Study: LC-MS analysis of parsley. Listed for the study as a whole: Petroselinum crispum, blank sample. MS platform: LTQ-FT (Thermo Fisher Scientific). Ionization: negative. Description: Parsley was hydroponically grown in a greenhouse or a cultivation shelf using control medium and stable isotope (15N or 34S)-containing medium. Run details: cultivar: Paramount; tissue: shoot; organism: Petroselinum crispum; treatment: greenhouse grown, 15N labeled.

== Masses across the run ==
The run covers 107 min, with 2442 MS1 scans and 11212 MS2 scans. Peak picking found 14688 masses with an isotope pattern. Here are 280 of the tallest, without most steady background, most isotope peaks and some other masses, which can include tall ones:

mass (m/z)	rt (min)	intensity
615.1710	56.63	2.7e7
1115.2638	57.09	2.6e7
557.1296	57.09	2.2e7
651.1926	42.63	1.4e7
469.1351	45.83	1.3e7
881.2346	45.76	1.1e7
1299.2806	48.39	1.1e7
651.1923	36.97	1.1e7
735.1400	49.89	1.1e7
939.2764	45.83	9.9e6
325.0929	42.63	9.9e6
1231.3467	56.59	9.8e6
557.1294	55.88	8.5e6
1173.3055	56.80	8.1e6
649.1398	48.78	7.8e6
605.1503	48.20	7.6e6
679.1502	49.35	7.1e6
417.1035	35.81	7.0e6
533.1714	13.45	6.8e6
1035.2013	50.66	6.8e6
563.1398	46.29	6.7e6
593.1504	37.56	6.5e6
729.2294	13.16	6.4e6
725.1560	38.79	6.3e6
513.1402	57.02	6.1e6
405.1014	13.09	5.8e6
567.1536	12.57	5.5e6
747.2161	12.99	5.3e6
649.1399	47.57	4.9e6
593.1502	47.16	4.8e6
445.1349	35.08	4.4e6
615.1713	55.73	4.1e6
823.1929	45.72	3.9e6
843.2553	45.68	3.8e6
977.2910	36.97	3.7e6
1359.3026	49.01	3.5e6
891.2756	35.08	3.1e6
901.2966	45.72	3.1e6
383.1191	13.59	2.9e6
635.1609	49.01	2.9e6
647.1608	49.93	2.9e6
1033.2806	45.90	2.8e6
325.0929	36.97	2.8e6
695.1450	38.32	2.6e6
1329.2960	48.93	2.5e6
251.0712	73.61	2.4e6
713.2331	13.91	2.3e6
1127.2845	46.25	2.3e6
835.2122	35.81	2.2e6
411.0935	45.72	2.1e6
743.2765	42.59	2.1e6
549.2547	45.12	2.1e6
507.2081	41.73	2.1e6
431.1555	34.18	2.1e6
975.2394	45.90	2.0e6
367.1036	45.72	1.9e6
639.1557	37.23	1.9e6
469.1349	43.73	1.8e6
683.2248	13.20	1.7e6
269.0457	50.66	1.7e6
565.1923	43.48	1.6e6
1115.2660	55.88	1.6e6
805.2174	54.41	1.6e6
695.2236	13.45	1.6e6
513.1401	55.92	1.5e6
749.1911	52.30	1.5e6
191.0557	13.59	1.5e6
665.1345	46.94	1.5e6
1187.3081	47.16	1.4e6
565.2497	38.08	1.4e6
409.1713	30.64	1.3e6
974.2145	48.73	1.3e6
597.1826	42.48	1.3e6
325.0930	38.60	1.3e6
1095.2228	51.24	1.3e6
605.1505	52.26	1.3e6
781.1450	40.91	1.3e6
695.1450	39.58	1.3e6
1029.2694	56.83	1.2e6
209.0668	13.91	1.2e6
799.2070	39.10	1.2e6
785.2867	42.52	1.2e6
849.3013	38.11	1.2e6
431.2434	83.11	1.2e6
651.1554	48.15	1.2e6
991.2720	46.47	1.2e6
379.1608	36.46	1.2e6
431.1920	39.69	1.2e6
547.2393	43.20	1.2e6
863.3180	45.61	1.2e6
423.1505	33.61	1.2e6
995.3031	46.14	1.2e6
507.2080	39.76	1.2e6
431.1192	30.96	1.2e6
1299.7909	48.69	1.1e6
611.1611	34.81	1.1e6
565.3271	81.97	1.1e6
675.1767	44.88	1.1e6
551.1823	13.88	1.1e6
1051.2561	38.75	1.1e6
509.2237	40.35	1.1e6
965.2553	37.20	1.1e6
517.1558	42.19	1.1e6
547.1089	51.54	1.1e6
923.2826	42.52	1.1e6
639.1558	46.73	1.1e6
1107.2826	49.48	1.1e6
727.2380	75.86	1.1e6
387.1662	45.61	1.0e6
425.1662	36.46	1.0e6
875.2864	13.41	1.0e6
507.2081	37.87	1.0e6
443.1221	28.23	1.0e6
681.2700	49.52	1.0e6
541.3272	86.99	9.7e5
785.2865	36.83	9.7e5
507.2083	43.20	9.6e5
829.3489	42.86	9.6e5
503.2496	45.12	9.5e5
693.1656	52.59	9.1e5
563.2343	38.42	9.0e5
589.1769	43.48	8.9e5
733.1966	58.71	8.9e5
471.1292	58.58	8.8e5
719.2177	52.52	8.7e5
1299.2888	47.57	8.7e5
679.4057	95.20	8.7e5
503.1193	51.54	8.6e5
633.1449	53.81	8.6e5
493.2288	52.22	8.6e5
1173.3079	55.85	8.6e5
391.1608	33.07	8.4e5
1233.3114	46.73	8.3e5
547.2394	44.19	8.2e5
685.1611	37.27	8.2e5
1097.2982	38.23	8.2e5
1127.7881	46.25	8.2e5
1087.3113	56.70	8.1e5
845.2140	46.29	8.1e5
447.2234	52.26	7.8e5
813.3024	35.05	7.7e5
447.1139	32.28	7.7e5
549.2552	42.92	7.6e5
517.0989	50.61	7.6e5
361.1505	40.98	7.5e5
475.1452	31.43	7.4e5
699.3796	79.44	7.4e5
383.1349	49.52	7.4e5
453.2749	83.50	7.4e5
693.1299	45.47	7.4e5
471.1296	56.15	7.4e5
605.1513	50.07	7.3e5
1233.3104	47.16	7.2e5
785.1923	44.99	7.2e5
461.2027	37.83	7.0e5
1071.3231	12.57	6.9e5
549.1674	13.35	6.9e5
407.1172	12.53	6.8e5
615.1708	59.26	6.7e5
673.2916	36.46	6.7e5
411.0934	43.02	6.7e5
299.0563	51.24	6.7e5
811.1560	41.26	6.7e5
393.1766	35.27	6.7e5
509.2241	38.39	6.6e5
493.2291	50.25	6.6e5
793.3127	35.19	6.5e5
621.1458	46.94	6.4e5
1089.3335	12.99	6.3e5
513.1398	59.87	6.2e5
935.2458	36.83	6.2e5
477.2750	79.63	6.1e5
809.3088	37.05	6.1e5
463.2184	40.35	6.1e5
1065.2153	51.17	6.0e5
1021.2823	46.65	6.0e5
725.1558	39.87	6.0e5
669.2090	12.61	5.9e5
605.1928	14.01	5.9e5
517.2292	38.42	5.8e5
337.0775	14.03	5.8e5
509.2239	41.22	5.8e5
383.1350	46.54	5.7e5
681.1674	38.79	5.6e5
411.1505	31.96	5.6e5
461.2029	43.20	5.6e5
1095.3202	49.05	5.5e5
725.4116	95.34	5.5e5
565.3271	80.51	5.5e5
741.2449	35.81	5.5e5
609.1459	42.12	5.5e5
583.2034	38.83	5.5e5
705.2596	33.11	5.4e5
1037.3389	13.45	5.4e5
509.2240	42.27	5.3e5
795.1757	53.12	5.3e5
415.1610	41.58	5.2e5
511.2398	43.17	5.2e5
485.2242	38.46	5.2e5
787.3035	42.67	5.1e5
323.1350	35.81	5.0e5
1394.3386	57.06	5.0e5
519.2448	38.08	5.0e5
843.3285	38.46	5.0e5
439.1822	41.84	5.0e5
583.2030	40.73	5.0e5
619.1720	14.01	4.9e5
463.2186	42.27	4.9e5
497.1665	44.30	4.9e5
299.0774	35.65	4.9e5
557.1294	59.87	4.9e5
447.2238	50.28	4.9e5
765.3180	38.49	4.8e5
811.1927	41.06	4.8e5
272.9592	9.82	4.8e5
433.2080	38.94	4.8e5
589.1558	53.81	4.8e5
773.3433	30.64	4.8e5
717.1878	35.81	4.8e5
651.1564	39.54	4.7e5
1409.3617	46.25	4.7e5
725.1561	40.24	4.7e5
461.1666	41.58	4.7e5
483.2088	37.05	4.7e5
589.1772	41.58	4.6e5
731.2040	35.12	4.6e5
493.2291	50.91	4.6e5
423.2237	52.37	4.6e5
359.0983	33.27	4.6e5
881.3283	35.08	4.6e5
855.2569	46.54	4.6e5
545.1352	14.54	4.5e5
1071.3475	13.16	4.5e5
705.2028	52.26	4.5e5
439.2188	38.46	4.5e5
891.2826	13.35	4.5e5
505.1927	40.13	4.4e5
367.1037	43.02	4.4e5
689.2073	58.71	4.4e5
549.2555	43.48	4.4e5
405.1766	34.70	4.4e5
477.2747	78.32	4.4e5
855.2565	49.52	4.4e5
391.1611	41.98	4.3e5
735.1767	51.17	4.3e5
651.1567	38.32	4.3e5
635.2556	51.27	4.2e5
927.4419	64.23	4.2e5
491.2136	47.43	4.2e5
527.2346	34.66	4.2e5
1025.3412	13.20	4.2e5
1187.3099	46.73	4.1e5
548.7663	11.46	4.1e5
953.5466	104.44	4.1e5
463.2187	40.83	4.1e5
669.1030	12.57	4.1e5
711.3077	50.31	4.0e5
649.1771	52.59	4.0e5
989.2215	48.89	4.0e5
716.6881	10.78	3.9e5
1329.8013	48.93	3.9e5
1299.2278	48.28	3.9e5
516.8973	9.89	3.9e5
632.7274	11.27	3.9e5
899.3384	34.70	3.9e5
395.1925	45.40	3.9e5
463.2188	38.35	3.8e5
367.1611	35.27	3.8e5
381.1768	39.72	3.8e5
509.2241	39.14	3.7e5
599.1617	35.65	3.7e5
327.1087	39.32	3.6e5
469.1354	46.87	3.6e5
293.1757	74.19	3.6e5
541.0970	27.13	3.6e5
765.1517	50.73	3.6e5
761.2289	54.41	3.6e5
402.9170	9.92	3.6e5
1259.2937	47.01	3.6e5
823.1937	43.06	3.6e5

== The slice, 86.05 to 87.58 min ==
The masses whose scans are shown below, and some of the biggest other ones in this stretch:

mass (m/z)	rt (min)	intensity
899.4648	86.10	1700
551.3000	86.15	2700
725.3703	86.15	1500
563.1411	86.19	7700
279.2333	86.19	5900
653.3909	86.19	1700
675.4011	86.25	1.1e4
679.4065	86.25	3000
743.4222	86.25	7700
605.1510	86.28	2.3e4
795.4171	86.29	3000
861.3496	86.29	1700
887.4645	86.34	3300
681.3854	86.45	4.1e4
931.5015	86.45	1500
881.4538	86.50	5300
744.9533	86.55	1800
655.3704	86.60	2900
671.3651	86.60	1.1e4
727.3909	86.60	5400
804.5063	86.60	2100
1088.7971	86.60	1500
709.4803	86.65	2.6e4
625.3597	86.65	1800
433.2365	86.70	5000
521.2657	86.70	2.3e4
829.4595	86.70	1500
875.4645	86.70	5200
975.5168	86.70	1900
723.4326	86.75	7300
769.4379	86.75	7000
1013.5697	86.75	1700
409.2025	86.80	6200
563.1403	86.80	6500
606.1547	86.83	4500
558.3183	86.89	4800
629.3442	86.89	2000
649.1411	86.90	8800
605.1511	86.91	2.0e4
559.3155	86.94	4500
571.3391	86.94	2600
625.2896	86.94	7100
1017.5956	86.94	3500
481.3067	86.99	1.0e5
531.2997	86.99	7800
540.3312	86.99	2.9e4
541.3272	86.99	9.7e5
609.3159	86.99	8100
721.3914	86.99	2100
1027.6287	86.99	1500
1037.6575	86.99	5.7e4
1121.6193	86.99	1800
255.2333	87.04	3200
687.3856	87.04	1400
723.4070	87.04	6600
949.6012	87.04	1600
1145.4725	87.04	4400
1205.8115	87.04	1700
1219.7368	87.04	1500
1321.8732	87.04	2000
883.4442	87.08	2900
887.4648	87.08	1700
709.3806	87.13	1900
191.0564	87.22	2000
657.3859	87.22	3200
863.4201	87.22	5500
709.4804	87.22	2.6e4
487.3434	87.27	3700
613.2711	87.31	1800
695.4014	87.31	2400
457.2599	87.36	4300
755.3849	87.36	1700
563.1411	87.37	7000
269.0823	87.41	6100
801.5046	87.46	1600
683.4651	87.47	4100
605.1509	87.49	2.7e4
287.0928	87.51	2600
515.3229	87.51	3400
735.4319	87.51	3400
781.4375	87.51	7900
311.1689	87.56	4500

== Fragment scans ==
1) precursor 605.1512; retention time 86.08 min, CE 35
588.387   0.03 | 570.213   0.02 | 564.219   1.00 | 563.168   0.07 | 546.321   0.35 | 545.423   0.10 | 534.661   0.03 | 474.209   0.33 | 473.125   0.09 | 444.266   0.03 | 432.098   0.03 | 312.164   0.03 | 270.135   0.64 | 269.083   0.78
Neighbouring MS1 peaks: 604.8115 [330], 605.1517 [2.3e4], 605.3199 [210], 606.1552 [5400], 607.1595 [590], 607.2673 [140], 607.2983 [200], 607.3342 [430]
Ion formula probably C28H29O15-. Much of the strong signal is not assigned to this ion.

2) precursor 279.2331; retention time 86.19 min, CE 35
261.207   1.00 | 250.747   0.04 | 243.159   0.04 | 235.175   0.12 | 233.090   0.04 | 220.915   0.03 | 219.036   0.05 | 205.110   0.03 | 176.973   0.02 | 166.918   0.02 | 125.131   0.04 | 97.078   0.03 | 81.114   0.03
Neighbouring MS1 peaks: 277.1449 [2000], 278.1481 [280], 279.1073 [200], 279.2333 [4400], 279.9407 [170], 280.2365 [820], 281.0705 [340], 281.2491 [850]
Ion formula probably C18H31O2-. This scan alone may not settle the call. Much of the strong signal is not assigned to this ion.

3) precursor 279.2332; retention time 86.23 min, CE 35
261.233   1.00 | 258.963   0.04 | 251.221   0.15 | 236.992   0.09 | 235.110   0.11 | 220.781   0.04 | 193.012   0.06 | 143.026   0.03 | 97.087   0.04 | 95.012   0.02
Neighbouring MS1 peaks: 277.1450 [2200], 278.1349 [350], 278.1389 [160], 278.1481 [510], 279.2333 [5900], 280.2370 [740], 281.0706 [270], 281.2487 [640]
Ion formula probably C18H31O2-. This scan alone may not settle the call. Much of the strong signal is not assigned to this ion.

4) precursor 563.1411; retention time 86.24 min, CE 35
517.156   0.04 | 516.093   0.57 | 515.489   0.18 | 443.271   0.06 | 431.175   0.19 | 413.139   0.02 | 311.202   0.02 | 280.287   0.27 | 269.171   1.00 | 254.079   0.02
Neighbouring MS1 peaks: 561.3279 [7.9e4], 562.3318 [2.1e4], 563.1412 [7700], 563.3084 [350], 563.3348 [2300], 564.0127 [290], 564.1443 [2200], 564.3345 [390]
Ion formula probably C26H27O14-. This scan alone may not settle the call. Much of the strong signal is not assigned to this ion.

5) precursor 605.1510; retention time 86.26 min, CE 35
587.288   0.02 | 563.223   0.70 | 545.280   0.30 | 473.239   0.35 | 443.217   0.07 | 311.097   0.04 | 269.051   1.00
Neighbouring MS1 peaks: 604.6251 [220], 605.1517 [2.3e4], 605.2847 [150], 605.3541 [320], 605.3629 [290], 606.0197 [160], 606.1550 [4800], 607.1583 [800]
Ion formula probably C28H29O15-. This scan alone may not settle the call. Much of the strong signal is not assigned to this ion.

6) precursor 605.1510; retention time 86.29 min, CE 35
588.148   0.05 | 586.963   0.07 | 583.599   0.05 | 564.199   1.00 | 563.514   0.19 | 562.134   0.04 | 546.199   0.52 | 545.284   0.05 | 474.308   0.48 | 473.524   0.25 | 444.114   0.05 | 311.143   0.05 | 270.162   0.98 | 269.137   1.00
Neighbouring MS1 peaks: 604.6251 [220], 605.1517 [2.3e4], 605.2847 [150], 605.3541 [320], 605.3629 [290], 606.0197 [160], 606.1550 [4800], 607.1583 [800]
Ion formula probably C28H29O15-. This scan alone may not settle the call. Much of the strong signal is not assigned to this ion.

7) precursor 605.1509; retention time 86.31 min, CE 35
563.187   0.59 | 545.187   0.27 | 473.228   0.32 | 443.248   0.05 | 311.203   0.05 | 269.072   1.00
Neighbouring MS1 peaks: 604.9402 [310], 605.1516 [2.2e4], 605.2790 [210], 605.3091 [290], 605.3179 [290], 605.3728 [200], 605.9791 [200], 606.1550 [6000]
Ion formula probably C28H29O15-. This scan alone may not settle the call. Much of the strong signal is not assigned to this ion.

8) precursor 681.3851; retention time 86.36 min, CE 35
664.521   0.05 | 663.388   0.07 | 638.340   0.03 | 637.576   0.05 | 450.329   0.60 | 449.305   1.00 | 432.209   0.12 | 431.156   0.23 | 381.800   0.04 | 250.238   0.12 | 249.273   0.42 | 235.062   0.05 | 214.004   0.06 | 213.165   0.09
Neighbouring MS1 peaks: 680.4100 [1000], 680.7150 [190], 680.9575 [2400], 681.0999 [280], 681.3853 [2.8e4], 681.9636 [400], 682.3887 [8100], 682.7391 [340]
Ion formula probably C36H57O12-. Much of the strong signal is not assigned to this ion.

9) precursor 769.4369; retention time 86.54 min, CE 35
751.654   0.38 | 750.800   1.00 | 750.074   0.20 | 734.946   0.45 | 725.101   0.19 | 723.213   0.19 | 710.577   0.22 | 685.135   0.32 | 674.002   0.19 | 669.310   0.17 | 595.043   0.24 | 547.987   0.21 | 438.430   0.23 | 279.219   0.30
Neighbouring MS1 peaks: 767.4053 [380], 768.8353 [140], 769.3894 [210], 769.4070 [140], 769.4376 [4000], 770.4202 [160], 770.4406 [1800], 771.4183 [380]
Ion formula probably C40H65O14-. Much of the strong signal is not assigned to this ion.

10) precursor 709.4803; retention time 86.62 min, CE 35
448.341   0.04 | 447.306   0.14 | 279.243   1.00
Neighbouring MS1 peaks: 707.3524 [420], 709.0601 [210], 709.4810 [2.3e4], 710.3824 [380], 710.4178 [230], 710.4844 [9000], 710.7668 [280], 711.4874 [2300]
Ion formula probably C40H70O8P-. This scan alone may not settle the call.

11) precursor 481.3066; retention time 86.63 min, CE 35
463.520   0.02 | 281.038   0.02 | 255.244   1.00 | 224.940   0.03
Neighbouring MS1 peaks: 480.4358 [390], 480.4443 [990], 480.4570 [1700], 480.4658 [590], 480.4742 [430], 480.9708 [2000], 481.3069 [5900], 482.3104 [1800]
Ion formula probably C29H41N2O4-.
Assigned peaks:
  255.244 C15H31N2O-

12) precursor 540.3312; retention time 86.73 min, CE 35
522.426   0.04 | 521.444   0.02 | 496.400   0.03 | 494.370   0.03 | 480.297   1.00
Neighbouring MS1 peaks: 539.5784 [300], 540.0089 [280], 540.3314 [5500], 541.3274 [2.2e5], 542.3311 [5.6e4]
Composition C25H51NO9P-; not identified further. This scan alone may not settle the call. Much of the strong signal is not assigned to this ion.

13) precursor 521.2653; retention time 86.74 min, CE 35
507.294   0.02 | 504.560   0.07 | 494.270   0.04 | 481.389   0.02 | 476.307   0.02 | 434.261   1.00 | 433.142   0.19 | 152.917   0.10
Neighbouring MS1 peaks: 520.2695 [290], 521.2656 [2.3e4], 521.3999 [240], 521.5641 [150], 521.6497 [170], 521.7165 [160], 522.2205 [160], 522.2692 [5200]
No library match. Formula candidates: C22H43N4O6P2- 0.40.

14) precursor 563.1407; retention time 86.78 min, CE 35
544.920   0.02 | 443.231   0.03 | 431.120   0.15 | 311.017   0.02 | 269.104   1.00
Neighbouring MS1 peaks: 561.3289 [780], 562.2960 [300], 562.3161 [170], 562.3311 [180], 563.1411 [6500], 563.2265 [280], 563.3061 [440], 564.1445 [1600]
[M-H]- of C26H28O14; a weak lead is Apiin, O=c1cc(-c2ccc(O)cc2)oc2cc(OC3OC(CO)C(O)C(O)C3OC3OCC(O)(CO)C3O)cc(O)c12 or something close to it. This scan alone may not settle the call.
Possible structures for C26H28O14 [M-H]- (probability):
  Apiin, O=c1cc(-c2ccc(O)cc2)oc2cc(OC3OC(CO)C(O)C(O)C3OC3OCC(O)(CO)C3O)cc(O)c12, p=0.16
  something else, p=0.84
Assigned peaks:
  269.104 C13H17O6-
  431.120 C18H23O12-

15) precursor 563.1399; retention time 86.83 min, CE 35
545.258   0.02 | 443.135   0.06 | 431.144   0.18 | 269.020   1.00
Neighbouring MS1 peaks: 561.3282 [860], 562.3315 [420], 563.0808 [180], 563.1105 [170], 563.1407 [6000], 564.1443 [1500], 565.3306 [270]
Composition C26H27O14-; not identified further. This scan alone may not settle the call. Much of the strong signal is not assigned to this ion.

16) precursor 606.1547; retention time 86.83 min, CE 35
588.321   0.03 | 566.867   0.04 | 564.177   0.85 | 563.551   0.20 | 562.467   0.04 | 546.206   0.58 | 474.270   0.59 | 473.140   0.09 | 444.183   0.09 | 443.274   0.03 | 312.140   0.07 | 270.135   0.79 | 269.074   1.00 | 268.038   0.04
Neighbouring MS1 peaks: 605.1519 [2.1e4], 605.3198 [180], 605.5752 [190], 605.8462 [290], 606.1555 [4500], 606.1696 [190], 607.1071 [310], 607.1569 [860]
Ion formula probably C28H29O15-. The selected precursor is its M+1 isotope peak.

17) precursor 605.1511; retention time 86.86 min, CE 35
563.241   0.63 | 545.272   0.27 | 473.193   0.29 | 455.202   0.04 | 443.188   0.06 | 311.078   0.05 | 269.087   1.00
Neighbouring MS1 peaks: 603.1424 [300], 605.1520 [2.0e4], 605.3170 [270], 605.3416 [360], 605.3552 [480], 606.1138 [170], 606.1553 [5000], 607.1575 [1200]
Ion formula probably C28H29O15-. This scan alone may not settle the call. Much of the strong signal is not assigned to this ion.

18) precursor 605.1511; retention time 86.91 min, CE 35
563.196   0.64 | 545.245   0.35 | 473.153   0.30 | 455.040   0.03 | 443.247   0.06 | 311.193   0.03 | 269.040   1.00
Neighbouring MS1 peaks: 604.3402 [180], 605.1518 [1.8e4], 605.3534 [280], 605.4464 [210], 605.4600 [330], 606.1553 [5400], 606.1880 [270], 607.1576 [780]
Ion formula probably C28H29O15-. This scan alone may not settle the call. Much of the strong signal is not assigned to this ion.

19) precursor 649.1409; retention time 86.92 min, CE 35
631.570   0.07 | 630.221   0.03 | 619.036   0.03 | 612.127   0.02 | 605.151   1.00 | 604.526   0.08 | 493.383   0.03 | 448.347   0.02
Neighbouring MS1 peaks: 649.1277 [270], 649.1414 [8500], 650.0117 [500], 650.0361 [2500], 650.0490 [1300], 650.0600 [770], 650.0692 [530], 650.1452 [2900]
Ion formula probably C29H29O17-.
Assigned peaks:
  605.151 C28H29O15- (CO2 lost)

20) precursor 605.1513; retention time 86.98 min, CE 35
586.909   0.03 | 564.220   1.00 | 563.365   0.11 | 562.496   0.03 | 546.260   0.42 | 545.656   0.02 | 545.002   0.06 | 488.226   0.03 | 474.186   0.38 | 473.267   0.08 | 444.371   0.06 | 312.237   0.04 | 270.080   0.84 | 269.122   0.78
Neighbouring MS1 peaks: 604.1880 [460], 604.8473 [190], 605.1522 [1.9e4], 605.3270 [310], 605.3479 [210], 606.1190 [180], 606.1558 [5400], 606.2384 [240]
Ion formula probably C28H29O15-. This scan alone may not settle the call. Much of the strong signal is not assigned to this ion.

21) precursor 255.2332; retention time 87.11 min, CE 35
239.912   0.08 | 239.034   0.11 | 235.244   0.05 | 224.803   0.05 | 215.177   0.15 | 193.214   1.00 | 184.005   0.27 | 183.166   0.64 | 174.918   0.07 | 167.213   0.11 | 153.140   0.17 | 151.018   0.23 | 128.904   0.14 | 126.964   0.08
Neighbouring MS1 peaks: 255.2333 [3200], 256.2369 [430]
Ion formula probably C16H31O2-. Much of the strong signal is not assigned to this ion.

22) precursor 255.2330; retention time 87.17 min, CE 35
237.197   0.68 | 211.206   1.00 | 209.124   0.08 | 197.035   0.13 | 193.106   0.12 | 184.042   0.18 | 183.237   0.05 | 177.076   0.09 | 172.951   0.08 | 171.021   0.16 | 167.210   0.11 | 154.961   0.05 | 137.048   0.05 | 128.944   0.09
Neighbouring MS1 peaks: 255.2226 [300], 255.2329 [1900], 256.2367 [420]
Ion formula probably C16H31O2-. Much of the strong signal is not assigned to this ion.

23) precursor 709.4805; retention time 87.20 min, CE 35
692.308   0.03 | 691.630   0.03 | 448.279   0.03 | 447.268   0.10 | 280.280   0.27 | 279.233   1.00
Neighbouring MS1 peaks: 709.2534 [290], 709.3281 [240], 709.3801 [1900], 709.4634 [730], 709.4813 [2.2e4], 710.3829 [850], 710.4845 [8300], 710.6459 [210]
C40H70O8P-; most likely C40H71O8P as [M-H]-. No structure assigned. Likely class: Glycerophospholipids.
Possible structures for C40H71O8P [M-H]- (probability):
  CCCCCC=CCC=CCCCCCCCC(=O)OCC(COP(=O)(O)OC)OC(=O)CCCCCCCC=CCC=CCCCCC, p=0.23
  CCCC=CCC=CCCCCCCCC(=O)OCC(COP(=O)(O)OCCC)OC(=O)CCCCCCCC=CCC=CCCCCC, p=0.06
  CCCCC=CCC=CCCCCCCCC(=O)OCC(COP(=O)(O)OCC)OC(=O)CCCCCCCC=CCC=CCCCCC, p=0.06
  something else, p=0.65
Assigned peaks:
  279.233 C18H31O2-
  447.268 C26H40O4P-

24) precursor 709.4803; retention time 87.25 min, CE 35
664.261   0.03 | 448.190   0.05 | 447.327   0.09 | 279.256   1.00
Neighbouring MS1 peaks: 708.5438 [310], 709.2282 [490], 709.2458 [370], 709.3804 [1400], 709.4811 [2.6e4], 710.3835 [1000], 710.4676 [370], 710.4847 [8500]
Ion formula probably C40H70O8P-. This scan alone may not settle the call. Much of the strong signal is not assigned to this ion.

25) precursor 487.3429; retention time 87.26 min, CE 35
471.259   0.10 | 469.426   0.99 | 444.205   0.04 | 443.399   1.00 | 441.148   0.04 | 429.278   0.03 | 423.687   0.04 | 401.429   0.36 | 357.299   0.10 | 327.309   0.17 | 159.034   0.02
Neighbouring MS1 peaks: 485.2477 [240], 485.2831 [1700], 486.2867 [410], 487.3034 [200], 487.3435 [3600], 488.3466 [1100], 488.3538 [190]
Ion formula probably C30H47O5-. Much of the strong signal is not assigned to this ion.

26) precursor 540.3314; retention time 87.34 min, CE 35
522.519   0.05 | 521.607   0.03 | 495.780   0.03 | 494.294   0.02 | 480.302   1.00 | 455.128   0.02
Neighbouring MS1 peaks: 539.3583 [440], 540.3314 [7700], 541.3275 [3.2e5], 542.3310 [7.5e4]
Ion formula probably C25H51NO9P-. Much of the strong signal is not assigned to this ion.

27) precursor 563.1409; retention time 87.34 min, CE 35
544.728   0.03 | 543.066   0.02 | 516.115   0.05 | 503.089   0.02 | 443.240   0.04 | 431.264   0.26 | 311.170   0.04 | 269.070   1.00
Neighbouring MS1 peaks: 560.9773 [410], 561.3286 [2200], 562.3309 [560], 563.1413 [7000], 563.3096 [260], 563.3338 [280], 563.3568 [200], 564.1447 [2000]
Ion formula probably C26H27O14-. This scan alone may not settle the call. Much of the strong signal is not assigned to this ion.

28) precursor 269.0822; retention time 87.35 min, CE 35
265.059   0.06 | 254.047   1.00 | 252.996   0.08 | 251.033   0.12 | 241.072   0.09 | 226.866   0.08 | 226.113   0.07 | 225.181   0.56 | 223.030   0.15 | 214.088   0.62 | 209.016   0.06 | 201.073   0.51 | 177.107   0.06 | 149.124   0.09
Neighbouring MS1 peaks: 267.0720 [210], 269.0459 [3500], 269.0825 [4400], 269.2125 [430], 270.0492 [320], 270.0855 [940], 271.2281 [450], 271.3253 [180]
Ion formula probably C16H13O4-. This scan alone may not settle the call. Much of the strong signal is not assigned to this ion.

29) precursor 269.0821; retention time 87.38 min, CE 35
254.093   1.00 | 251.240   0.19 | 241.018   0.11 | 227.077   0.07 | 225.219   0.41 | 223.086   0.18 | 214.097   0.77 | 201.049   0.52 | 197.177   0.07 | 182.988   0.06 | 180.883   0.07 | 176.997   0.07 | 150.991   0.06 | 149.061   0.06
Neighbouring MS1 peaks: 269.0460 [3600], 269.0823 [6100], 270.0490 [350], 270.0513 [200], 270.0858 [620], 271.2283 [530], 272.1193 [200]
Ion formula probably C16H13O4-. This scan alone may not settle the call. Much of the strong signal is not assigned to this ion.

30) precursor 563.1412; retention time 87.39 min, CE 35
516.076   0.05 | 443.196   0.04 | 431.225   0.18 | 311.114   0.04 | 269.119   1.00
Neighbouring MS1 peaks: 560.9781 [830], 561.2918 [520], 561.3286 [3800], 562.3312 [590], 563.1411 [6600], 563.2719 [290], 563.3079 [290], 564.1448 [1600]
Ion formula probably C26H27O14-. This scan alone may not settle the call.
Possible structures for C25H26O12 [M+HCOO]- (probability):
  6'-Malonyl-3-Glu Medicarpin (NMR), COc1ccc2c(c1)OC1c3ccc(OC4OC(COC(=O)CC(=O)O)C(O)C(O)C4O)cc3OCC21, p=0.27
  something else, p=0.73
Assigned peaks:
  269.119 C17H17O3-

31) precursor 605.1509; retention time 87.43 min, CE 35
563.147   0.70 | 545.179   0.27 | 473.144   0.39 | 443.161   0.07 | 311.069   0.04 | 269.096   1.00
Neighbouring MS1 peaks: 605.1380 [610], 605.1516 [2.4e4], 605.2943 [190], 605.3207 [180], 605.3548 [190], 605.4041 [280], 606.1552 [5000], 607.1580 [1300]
Ion formula probably C28H29O15-. This scan alone may not settle the call.
Assigned peaks:
  269.096 C20H13O-
  473.144 C24H25O10-

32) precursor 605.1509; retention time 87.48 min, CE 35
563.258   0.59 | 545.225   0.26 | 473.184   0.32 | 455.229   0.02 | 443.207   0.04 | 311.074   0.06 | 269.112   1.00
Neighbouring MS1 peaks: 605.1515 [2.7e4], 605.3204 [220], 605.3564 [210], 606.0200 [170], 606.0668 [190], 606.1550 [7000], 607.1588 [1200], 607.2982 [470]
Ion formula probably C28H29O15-. This scan alone may not settle the call. Much of the strong signal is not assigned to this ion.

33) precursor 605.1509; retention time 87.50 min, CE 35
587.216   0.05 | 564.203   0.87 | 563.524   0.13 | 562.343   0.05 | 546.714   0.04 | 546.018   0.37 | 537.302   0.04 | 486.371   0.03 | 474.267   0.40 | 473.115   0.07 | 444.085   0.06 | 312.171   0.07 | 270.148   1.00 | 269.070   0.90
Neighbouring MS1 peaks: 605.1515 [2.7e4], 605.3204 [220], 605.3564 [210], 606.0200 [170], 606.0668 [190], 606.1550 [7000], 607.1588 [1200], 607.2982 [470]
Ion formula probably C28H29O15-. Much of the strong signal is not assigned to this ion.

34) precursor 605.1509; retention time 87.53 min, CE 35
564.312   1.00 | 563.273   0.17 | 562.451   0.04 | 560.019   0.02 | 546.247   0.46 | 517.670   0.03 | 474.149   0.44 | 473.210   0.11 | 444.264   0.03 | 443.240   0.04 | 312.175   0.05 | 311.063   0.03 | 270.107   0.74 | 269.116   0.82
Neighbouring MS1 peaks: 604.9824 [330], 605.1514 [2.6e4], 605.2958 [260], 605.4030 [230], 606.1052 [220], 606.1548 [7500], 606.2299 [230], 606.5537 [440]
Ion formula probably C28H29O15-. This scan alone may not settle the call.

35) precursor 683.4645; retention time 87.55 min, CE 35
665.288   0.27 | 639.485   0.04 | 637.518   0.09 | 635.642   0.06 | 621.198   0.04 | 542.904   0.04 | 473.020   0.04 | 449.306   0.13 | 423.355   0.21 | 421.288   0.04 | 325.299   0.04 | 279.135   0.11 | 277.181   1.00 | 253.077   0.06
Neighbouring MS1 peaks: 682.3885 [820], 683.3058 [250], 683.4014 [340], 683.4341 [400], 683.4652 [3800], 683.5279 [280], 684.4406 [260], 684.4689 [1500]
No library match. Formula candidates: C40H63N2O7- 0.17.

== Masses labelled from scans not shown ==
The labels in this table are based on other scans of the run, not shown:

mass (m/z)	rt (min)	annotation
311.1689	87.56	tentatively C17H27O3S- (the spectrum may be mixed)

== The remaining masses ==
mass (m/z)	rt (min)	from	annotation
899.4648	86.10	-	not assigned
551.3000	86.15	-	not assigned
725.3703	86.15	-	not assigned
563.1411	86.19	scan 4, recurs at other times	tentatively C26H27O14- (the spectrum may be mixed) (perhaps background, or a peak's tail)
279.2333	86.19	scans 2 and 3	tentatively C18H31O2- (the spectrum may be mixed)
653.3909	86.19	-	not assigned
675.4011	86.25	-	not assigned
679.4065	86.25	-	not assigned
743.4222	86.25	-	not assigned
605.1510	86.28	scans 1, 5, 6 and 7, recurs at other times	tentatively C28H29O15- (the spectrum may be mixed) (perhaps background, or a peak's tail)
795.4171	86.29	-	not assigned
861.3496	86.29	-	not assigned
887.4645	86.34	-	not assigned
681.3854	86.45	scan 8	tentatively C36H57O12- (the spectrum may be mixed)
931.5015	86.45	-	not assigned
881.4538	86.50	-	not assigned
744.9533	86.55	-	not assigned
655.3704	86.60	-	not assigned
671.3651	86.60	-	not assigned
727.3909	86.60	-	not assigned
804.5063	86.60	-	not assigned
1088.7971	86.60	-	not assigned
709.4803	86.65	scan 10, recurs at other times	tentatively C40H70O8P- (perhaps background, or a peak's tail)
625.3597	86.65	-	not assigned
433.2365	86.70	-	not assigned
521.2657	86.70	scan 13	not assigned
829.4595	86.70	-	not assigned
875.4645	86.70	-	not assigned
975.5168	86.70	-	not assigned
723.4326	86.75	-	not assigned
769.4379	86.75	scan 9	tentatively C40H65O14- (the spectrum may be mixed)
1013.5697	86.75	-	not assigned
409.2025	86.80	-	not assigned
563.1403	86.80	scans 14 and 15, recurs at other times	tentatively Apiin or an isomer, C26H28O14 [M-H]- (perhaps background, or a peak's tail)
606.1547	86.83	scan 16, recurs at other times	perhaps an isotope peak of C28H29O15- (perhaps background, or a peak's tail)
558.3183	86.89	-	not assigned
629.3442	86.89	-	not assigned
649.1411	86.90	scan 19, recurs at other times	tentatively C29H29O17- (perhaps background, or a peak's tail)
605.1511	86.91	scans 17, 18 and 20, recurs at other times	tentatively C28H29O15- (the spectrum may be mixed) (perhaps background, or a peak's tail)
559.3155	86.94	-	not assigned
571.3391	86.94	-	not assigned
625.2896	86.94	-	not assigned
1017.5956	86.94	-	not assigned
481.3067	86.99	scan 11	tentatively C29H41N2O4-
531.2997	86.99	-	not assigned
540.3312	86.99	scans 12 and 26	probably C25H51NO9P- (the spectrum may be mixed)
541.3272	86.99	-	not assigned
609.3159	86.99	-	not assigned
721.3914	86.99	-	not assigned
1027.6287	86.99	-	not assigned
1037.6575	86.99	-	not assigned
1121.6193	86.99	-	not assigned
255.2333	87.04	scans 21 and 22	tentatively C16H31O2- (the spectrum may be mixed)
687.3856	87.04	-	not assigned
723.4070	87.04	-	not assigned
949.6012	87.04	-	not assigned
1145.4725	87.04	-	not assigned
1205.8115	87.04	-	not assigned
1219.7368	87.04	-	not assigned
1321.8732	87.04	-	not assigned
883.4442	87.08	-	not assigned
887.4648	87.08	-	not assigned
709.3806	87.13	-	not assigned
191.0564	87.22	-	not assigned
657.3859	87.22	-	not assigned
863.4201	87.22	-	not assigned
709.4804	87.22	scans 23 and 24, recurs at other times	probably C40H71O8P [M-H]- (perhaps background, or a peak's tail)
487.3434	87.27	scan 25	tentatively C30H47O5- (the spectrum may be mixed)
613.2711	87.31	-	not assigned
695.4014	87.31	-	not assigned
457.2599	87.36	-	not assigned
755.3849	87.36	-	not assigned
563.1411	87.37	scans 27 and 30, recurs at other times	tentatively C26H27O14- (the spectrum may be mixed) (perhaps background, or a peak's tail)
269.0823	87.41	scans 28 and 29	tentatively C16H13O4- (the spectrum may be mixed)
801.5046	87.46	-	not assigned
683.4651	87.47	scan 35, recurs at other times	not assigned (perhaps background, or a peak's tail)
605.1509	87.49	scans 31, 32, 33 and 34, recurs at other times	tentatively C28H29O15- (perhaps background, or a peak's tail)
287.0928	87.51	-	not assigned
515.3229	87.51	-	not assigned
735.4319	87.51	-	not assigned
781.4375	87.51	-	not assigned